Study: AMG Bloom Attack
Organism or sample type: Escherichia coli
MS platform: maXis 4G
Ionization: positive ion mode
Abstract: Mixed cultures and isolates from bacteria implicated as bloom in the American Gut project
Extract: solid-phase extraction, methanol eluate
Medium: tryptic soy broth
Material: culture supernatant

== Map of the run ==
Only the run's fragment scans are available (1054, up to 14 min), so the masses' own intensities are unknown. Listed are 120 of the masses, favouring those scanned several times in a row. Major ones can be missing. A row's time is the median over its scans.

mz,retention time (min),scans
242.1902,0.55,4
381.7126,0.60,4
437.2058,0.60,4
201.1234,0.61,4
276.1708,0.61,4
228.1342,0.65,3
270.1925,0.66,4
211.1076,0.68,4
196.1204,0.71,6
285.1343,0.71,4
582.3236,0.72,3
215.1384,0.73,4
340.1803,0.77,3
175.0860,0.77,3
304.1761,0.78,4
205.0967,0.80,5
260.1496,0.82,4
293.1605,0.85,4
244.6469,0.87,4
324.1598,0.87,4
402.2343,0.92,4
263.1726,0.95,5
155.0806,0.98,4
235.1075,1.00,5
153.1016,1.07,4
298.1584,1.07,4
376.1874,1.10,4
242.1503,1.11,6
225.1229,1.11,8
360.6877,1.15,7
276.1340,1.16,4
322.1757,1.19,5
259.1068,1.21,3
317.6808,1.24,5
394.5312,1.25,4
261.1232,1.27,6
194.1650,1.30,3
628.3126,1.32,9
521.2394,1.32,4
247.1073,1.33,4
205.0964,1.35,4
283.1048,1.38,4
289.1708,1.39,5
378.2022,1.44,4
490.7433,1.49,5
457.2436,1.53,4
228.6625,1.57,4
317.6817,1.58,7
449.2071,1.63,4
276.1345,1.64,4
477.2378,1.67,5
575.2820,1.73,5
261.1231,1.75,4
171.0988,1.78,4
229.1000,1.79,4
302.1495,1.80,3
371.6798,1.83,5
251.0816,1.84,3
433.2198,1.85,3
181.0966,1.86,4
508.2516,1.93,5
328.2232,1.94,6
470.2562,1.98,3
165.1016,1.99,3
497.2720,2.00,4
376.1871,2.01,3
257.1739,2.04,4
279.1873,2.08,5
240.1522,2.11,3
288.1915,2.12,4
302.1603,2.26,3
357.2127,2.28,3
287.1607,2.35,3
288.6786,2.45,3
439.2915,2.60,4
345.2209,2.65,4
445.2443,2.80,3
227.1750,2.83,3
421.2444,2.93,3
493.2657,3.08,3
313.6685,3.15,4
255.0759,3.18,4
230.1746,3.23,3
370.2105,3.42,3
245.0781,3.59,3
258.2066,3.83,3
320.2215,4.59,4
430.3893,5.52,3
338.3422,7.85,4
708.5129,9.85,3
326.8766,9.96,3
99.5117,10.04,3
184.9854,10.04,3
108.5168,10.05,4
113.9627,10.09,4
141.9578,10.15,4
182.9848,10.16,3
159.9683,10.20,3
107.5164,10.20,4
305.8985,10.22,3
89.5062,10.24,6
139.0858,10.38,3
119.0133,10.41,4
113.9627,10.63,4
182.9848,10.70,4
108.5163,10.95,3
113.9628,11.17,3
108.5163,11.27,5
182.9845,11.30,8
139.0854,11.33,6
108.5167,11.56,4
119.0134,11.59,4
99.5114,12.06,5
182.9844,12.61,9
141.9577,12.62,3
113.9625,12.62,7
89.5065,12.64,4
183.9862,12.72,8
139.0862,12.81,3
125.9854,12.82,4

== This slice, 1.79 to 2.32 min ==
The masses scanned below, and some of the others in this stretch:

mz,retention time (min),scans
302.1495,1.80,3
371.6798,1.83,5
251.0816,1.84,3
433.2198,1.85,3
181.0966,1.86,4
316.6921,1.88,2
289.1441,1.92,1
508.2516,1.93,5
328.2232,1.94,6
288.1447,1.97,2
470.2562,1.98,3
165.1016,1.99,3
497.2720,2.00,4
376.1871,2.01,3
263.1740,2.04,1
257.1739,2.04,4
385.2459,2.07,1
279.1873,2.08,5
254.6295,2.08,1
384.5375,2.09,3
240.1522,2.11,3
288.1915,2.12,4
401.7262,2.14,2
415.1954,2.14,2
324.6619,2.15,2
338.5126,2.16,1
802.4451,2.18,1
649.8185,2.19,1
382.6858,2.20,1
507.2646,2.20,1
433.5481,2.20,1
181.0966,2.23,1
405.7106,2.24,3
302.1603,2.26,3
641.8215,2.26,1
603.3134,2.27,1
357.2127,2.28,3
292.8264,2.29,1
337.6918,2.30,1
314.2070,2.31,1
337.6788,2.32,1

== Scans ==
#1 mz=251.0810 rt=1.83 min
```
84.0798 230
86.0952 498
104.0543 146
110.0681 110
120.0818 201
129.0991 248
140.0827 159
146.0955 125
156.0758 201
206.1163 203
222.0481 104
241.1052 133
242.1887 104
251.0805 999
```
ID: The ion is C10H16N2NaO2S+. This ion alone may not settle the call.

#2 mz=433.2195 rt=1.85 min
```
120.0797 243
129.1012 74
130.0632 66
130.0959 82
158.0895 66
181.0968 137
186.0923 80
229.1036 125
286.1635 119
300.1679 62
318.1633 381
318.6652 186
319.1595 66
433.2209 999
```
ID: Tentative composition C20H29N6O5+. A better scan would help confirm this. Estimated probability 0.72.
Peak formulas, by exact mass:
  120.0797 = C8H10N+
  129.1012 = C6H13N2O+
  130.0632 = C9H8N+
  181.0968 = C9H13N2O2+
  186.0923 = C12H12NO+
  229.1036 = C7H13N6O3+
  433.2209 = C20H29N6O5+ precursor
Structure candidates for C20H28N6O5 [M+H]+, most likely first:
  PyroGlu-Phe-Arg, NC(N)=NCCCC(NC(=O)C(Cc1ccccc1)NC(=O)C1CCC(=O)N1)C(=O)O, p=24%
  not listed, p=76%

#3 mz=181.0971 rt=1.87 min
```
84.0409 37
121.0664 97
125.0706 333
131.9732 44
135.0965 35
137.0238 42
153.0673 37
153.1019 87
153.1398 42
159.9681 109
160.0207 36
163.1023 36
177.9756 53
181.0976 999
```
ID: Tentative composition C9H13N2O2+. Possibly formed in the source.

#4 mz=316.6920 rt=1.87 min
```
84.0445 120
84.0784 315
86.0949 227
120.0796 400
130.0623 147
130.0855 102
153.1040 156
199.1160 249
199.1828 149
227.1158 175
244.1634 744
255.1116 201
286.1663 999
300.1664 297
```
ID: Low-mass fragments fit 86.0949 C5H12N+, 84.0445 C4H6NO+. Commonly read as 86.0949 (leucine or isoleucine immonium), though other structures fit. No confident formula. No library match.

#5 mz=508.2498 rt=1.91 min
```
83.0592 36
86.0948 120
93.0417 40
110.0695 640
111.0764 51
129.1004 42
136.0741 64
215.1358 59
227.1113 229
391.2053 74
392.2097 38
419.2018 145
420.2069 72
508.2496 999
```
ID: Likely formula C22H33N7O7 ([M+H]+, ion C22H34N7O7+). Estimated probability 0.89. Class: Polypeptides.
Peak formulas, by exact mass:
  83.0592 = C4H7N2+
  86.0948 = C5H12N+
  110.0695 = C5H8N3+
  419.2018 = C19H27N6O5+
  508.2496 = C22H34N7O7+ precursor
Structure candidates for C22H33N7O7 [M+H]+, most likely first:
  CCC(C)C(NC(=O)CNC(=O)C1CCC(=O)N1)C(=O)NC(Cc1cnc[nH]1)C(=O)NC(C)C(=O)O (in silico), p=21%
  not listed, p=79%

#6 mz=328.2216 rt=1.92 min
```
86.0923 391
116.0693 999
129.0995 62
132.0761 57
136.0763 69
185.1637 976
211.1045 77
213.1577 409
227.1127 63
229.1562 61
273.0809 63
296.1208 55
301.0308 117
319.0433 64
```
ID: Likely formula C16H29N3O4 ([M+H]+, ion C16H30N3O4+). Estimated probability 0.95. Class: Carboxylic acids and derivatives.
Peak formulas, by exact mass:
  116.0693 = C5H10NO2+
  132.0761 = C4H10N3O2+
  136.0763 = C8H10NO+
  185.1637 = C10H21N2O+
  213.1577 = C11H21N2O2+
Structure candidates for C16H29N3O4 [M+H]+, most likely first:
  Val-Leu-Pro, CC(C)CC(NC(=O)C(N)C(C)C)C(=O)N1CCCC1C(=O)O, p=29%
  Val-Ile-Pro, CCC(C)C(NC(=O)C(N)C(C)C)C(=O)N1CCCC1C(=O)O, p=14%
  Ile-Val-Pro, CCC(C)C(N)C(=O)NC(C(=O)N1CCCC1C(=O)O)C(C)C, p=6%
  Leu-Val-Pro, CC(C)CC(N)C(=O)NC(C(=O)N1CCCC1C(=O)O)C(C)C, p=5%
  not listed, p=46%

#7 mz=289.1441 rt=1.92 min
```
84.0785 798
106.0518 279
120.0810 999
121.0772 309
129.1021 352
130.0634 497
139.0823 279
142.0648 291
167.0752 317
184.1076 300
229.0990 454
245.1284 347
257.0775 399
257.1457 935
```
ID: Low-mass fragments fit 120.0810 C8H10N+. Commonly read as 120.0810 (phenylalanine immonium), though other structures fit. No confident formula. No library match.

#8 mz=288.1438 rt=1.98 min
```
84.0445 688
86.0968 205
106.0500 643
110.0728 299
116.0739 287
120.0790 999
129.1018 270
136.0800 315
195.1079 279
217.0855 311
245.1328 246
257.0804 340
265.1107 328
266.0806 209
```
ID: Low-mass fragments fit 86.0968 C5H12N+, 84.0445 C4H6NO+. Commonly read as 86.0968 (leucine or isoleucine immonium), 84.0445 (glutamate or glutamine fragment), though other structures fit. Candidate ion formulas, none certain: C13H22NO6+ 0.31. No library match.

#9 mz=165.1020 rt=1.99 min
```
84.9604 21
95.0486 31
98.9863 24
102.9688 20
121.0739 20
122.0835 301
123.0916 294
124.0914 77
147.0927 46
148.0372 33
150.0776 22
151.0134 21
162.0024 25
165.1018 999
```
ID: Likely formula C9H12N2O ([M+H]+, ion C9H13N2O+). Estimated probability 0.91. Class: Diazines. A better scan would help confirm this.
Peak formulas, by exact mass:
  95.0486 = C6H7O+
  123.0916 = C7H11N2+
  147.0927 = C9H11N2+
  165.1018 = C9H13N2O+ precursor

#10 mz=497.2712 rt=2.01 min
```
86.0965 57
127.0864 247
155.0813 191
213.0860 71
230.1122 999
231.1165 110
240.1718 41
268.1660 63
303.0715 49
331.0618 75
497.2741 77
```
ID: Tentatively CCC(C)C(NC(=O)C1CCCN1C(=O)CN)C(=O)N1CCCC1C(=O)NC(CC(N)=O)C(=O)O or a related isomer (C22H36N6O7, [M+H]+). Estimated probability 0.52.
Peak formulas, by exact mass:
  86.0965 = C5H12N+
  127.0864 = C6H11N2O+
  155.0813 = C7H11N2O2+
  230.1122 = C9H16N3O4+
  268.1660 = C13H22N3O3+
  497.2741 = C22H37N6O7+ precursor

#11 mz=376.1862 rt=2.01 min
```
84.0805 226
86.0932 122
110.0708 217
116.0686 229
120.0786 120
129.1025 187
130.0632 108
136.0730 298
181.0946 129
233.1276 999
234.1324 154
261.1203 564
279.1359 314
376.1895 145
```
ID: Tentative composition C19H26N3O5+. Estimated probability 0.58.
Peak formulas, by exact mass:
  84.0805 = C5H10N+
  110.0708 = C5H8N3+
  116.0686 = C5H10NO2+
  129.1025 = C6H13N2O+
  130.0632 = C9H8N+
  233.1276 = C13H17N2O2+
  261.1203 = C14H17N2O3+
  376.1895 = C19H26N3O5+ precursor
Structure candidates for C19H25N3O5 [M+H]+, most likely first:
  Pro-Tyr-Pro, O=C(NC(Cc1ccc(O)cc1)C(=O)N1CCCC1C(=O)O)C1CCCN1, p=20%
  O=C(NC(Cc1cccc(O)c1)C(=O)N1CCCC1C(=O)O)C1CCCN1 (in silico), p=4%
  O=C(NC(Cc1ccccc1O)C(=O)N1CCCC1C(=O)O)C1CCCN1 (in silico), p=4%
  not listed, p=72%

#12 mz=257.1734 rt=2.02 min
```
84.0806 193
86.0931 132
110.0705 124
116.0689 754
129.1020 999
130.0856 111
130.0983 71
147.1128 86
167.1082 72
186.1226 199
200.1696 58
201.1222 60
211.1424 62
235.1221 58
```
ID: Low-mass fragments fit 84.0806 C5H10N+. Commonly read as 84.0806 (lysine or pipecolate immonium), though other structures fit. No confident formula. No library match.

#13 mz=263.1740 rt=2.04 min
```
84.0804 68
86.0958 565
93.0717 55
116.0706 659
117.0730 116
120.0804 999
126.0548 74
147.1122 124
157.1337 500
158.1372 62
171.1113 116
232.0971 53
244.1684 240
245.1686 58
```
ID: Likely formula C15H22N2O2 ([M+H]+, ion C15H23N2O2+). A better scan would help confirm this. Estimated probability 0.79.
Peak formulas, by exact mass:
  84.0804 = C5H10N+
  86.0958 = C5H12N+
  116.0706 = C5H10NO2+
  120.0804 = C8H10N+
  126.0548 = C6H8NO2+
  147.1122 = C6H15N2O2+
  157.1337 = C8H17N2O+
  171.1113 = C8H15N2O2+

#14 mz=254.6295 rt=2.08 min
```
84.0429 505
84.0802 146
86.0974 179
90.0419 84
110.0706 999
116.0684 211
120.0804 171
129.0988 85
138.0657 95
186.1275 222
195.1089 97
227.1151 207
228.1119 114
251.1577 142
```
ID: No confident formula. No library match.

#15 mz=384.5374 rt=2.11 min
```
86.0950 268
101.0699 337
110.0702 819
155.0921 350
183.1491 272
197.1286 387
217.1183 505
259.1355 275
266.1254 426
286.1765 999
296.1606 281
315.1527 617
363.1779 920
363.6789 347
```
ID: Low-mass fragments fit 101.0699 C4H9N2O+, 86.0950 C5H12N+. Commonly read as 86.0950 (leucine or isoleucine immonium), though other structures fit. No confident formula. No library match.

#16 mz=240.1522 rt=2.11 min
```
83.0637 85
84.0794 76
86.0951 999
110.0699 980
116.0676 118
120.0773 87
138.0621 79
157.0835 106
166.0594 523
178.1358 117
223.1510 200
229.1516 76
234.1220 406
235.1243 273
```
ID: Low-mass fragments fit 86.0951 C5H12N+, 84.0794 C5H10N+. Commonly read as 86.0951 (leucine or isoleucine immonium), though other structures fit. No confident formula. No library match.

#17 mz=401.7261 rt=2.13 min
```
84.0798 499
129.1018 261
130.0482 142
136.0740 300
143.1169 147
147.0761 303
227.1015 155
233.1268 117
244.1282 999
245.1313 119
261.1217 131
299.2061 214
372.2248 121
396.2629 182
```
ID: Low-mass fragments fit 84.0798 C5H10N+. Commonly read as 84.0798 (lysine or pipecolate immonium), though other structures fit. No confident formula. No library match.

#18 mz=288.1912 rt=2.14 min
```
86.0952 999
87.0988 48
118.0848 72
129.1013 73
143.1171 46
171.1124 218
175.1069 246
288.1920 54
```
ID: Tentatively Ile-Gly-Val, CCC(C)C(N)C(=O)NCC(=O)NC(C(=O)O)C(C)C or a related isomer (C13H25N3O4, [M+H]+). Estimated probability 0.56. Class: Polypeptides.
Peak formulas, by exact mass:
  86.0952 = C5H12N+
  118.0848 = C5H12NO2+
  129.1013 = C6H13N2O+
  143.1171 = C7H15N2O+
  171.1124 = C8H15N2O2+
  175.1069 = C7H15N2O3+
  288.1920 = C13H26N3O4+ precursor

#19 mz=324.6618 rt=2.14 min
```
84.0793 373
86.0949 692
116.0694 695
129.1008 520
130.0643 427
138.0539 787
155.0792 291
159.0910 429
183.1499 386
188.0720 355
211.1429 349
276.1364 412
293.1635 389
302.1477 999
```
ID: Low-mass fragments fit 116.0694 C5H10NO2+, 86.0949 C5H12N+, 84.0793 C5H10N+. Commonly read as 86.0949 (leucine or isoleucine immonium), 84.0793 (lysine or pipecolate immonium), though other structures fit. No confident formula. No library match.

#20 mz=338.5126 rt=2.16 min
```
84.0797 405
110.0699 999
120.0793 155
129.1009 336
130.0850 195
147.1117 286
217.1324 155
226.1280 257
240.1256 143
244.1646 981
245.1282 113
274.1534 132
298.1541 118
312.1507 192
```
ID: Low-mass fragments fit 84.0797 C5H10N+. Commonly read as 84.0797 (lysine or pipecolate immonium), though other structures fit. No confident formula. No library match.

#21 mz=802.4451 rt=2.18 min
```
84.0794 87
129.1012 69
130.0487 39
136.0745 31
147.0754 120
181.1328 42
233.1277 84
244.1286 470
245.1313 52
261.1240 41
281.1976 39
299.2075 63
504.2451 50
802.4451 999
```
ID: Tentatively CC(NC(=O)C(N)CCCCN)C(=O)NC(C(=O)N1CCCC1C(=O)NC(Cc1ccc(O)cc1)C(=O)N1CCCC1C(=O)NC(CCC(N)=O)C(=O)O)C(C)C or a related isomer (C38H59N9O10, [M+H]+). Estimated probability 0.56.
Peak formulas, by exact mass:
  84.0794 = C5H10N+
  129.1012 = C6H13N2O+
  130.0487 = C5H8NO3+
  136.0745 = C8H10NO+
  147.0754 = C5H11N2O3+
  181.1328 = C10H17N2O+
  233.1277 = C13H17N2O2+
  299.2075 = C14H27N4O3+
  802.4451 = C38H60N9O10+ precursor

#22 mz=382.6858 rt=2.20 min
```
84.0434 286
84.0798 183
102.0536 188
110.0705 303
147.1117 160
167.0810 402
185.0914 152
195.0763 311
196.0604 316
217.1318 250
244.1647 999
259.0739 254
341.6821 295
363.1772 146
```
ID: Low-mass fragments fit 102.0536 C4H8NO2+, 84.0798 C5H10N+. Commonly read as 84.0798 (lysine or pipecolate immonium), though other structures fit. No confident formula. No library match.

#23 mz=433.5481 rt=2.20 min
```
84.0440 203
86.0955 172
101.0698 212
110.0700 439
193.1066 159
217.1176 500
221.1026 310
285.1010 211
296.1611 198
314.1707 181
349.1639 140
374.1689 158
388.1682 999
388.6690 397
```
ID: Low-mass fragments fit 101.0698 C4H9N2O+, 86.0955 C5H12N+. Commonly read as 86.0955 (leucine or isoleucine immonium), though other structures fit. No confident formula. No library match.

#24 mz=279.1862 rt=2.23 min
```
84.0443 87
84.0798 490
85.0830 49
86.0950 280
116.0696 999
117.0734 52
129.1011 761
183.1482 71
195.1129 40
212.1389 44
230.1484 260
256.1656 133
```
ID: Low-mass fragments fit 116.0696 C5H10NO2+, 86.0950 C5H12N+, 84.0798 C5H10N+. Commonly read as 86.0950 (leucine or isoleucine immonium), 84.0798 (lysine or pipecolate immonium), though other structures fit. No confident formula. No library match.

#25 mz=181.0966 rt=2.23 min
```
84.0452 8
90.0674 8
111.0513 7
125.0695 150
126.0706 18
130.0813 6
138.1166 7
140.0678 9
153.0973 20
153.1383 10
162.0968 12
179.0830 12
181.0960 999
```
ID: The ion is C9H13N2O2+. A better scan would help confirm this. Estimated probability 0.97.
Peak formulas, by exact mass:
  84.0452 = C4H6NO+
  125.0695 = C6H9N2O+
  181.0960 = C9H13N2O2+ precursor

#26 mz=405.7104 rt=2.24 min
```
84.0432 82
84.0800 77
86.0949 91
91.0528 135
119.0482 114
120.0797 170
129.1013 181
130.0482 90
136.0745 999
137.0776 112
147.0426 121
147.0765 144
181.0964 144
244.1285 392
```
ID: Low-mass fragments fit 86.0949 C5H12N+, 84.0800 C5H10N+. No confident formula. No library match.

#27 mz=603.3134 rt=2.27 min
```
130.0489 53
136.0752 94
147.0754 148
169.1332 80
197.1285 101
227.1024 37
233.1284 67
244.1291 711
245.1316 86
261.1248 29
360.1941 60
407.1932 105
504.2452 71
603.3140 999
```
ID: [M+H]+ of C29H42N6O8; probably CC(C)C(N)C(=O)N1CCCC1C(=O)NC(Cc1ccc(O)cc1)C(=O)N1CCCC1C(=O)NC(CCC(N)=O)C(=O)O or a near isomer. Estimated probability 0.77. Class: Polypeptides.
Peak formulas, by exact mass:
  130.0489 = C5H8NO3+
  136.0752 = C8H10NO+
  147.0754 = C5H11N2O3+
  169.1332 = C9H17N2O+
  197.1285 = C10H17N2O2+
  233.1284 = C13H17N2O2+
  244.1291 = C10H18N3O4+
  504.2452 = C24H34N5O7+
  603.3140 = C29H43N6O8+ precursor

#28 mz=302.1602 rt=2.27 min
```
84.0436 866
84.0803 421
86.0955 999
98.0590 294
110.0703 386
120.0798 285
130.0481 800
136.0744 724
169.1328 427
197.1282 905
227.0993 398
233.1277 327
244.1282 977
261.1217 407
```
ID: Low-mass fragments fit 86.0955 C5H12N+, 84.0803 C5H10N+. Commonly read as 86.0955 (leucine or isoleucine immonium), 84.0803 (lysine or pipecolate immonium), though other structures fit. No confident formula. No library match.

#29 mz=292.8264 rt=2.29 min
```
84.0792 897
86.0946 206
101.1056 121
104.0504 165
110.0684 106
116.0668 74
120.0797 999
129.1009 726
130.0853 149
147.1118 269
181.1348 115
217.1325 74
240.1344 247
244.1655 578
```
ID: Low-mass fragments fit 86.0946 C5H12N+, 84.0792 C5H10N+. Commonly read as 86.0946 (leucine or isoleucine immonium), 84.0792 (lysine or pipecolate immonium), though other structures fit. No confident formula. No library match.

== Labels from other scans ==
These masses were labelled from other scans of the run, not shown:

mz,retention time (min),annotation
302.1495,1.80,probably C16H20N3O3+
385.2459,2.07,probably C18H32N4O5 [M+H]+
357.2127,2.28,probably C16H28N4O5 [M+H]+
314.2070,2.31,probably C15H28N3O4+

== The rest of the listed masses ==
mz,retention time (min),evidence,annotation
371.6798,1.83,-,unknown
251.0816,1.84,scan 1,probably C10H16N2NaO2S+
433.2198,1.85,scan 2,tentatively C20H29N6O5+
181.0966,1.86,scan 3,tentatively C9H13N2O2+
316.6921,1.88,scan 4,unknown
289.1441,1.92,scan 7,unknown
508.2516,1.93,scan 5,probably C22H33N7O7 [M+H]+
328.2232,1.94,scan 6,probably C16H29N3O4 [M+H]+
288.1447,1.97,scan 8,unknown
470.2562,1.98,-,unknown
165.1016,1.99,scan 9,probably C9H12N2O [M+H]+
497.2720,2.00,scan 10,"tentatively CCC(C)C(NC(=O)C1CCCN1C(=O)CN)C(=O)N1CCCC1C(=O)NC(CC(N)=O)C(=O)O or an isomer, C22H36N6O7 [M+H]+"
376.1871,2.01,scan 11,tentatively C19H26N3O5+
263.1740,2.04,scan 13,probably C15H22N2O2 [M+H]+
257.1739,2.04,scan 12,unknown
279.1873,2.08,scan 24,unknown
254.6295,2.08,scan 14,unknown
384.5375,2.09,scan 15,unknown
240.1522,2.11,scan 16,unknown
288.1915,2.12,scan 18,"tentatively Ile-Gly-Val or an isomer, C13H25N3O4 [M+H]+"
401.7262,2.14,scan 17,unknown
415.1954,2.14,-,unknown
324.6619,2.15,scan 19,unknown
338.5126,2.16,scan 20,unknown
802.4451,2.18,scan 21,"tentatively CC(NC(=O)C(N)CCCCN)C(=O)NC(C(=O)N1CCCC1C(=O)NC(Cc1ccc(O)cc1)C(=O)N1CCCC1C(=O)NC(CCC(N)=O)C(=O)O)C(C)C or an isomer, C38H59N9O10 [M+H]+"
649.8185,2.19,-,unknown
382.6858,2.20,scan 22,unknown
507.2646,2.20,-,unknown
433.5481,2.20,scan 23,unknown
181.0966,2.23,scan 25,probably C9H13N2O2+
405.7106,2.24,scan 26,unknown
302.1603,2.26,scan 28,unknown
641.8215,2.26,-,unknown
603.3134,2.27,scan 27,"likely CC(C)C(N)C(=O)N1CCCC1C(=O)NC(Cc1ccc(O)cc1)C(=O)N1CCCC1C(=O)NC(CCC(N)=O)C(=O)O or an isomer, C29H42N6O8 [M+H]+"
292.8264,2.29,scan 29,unknown
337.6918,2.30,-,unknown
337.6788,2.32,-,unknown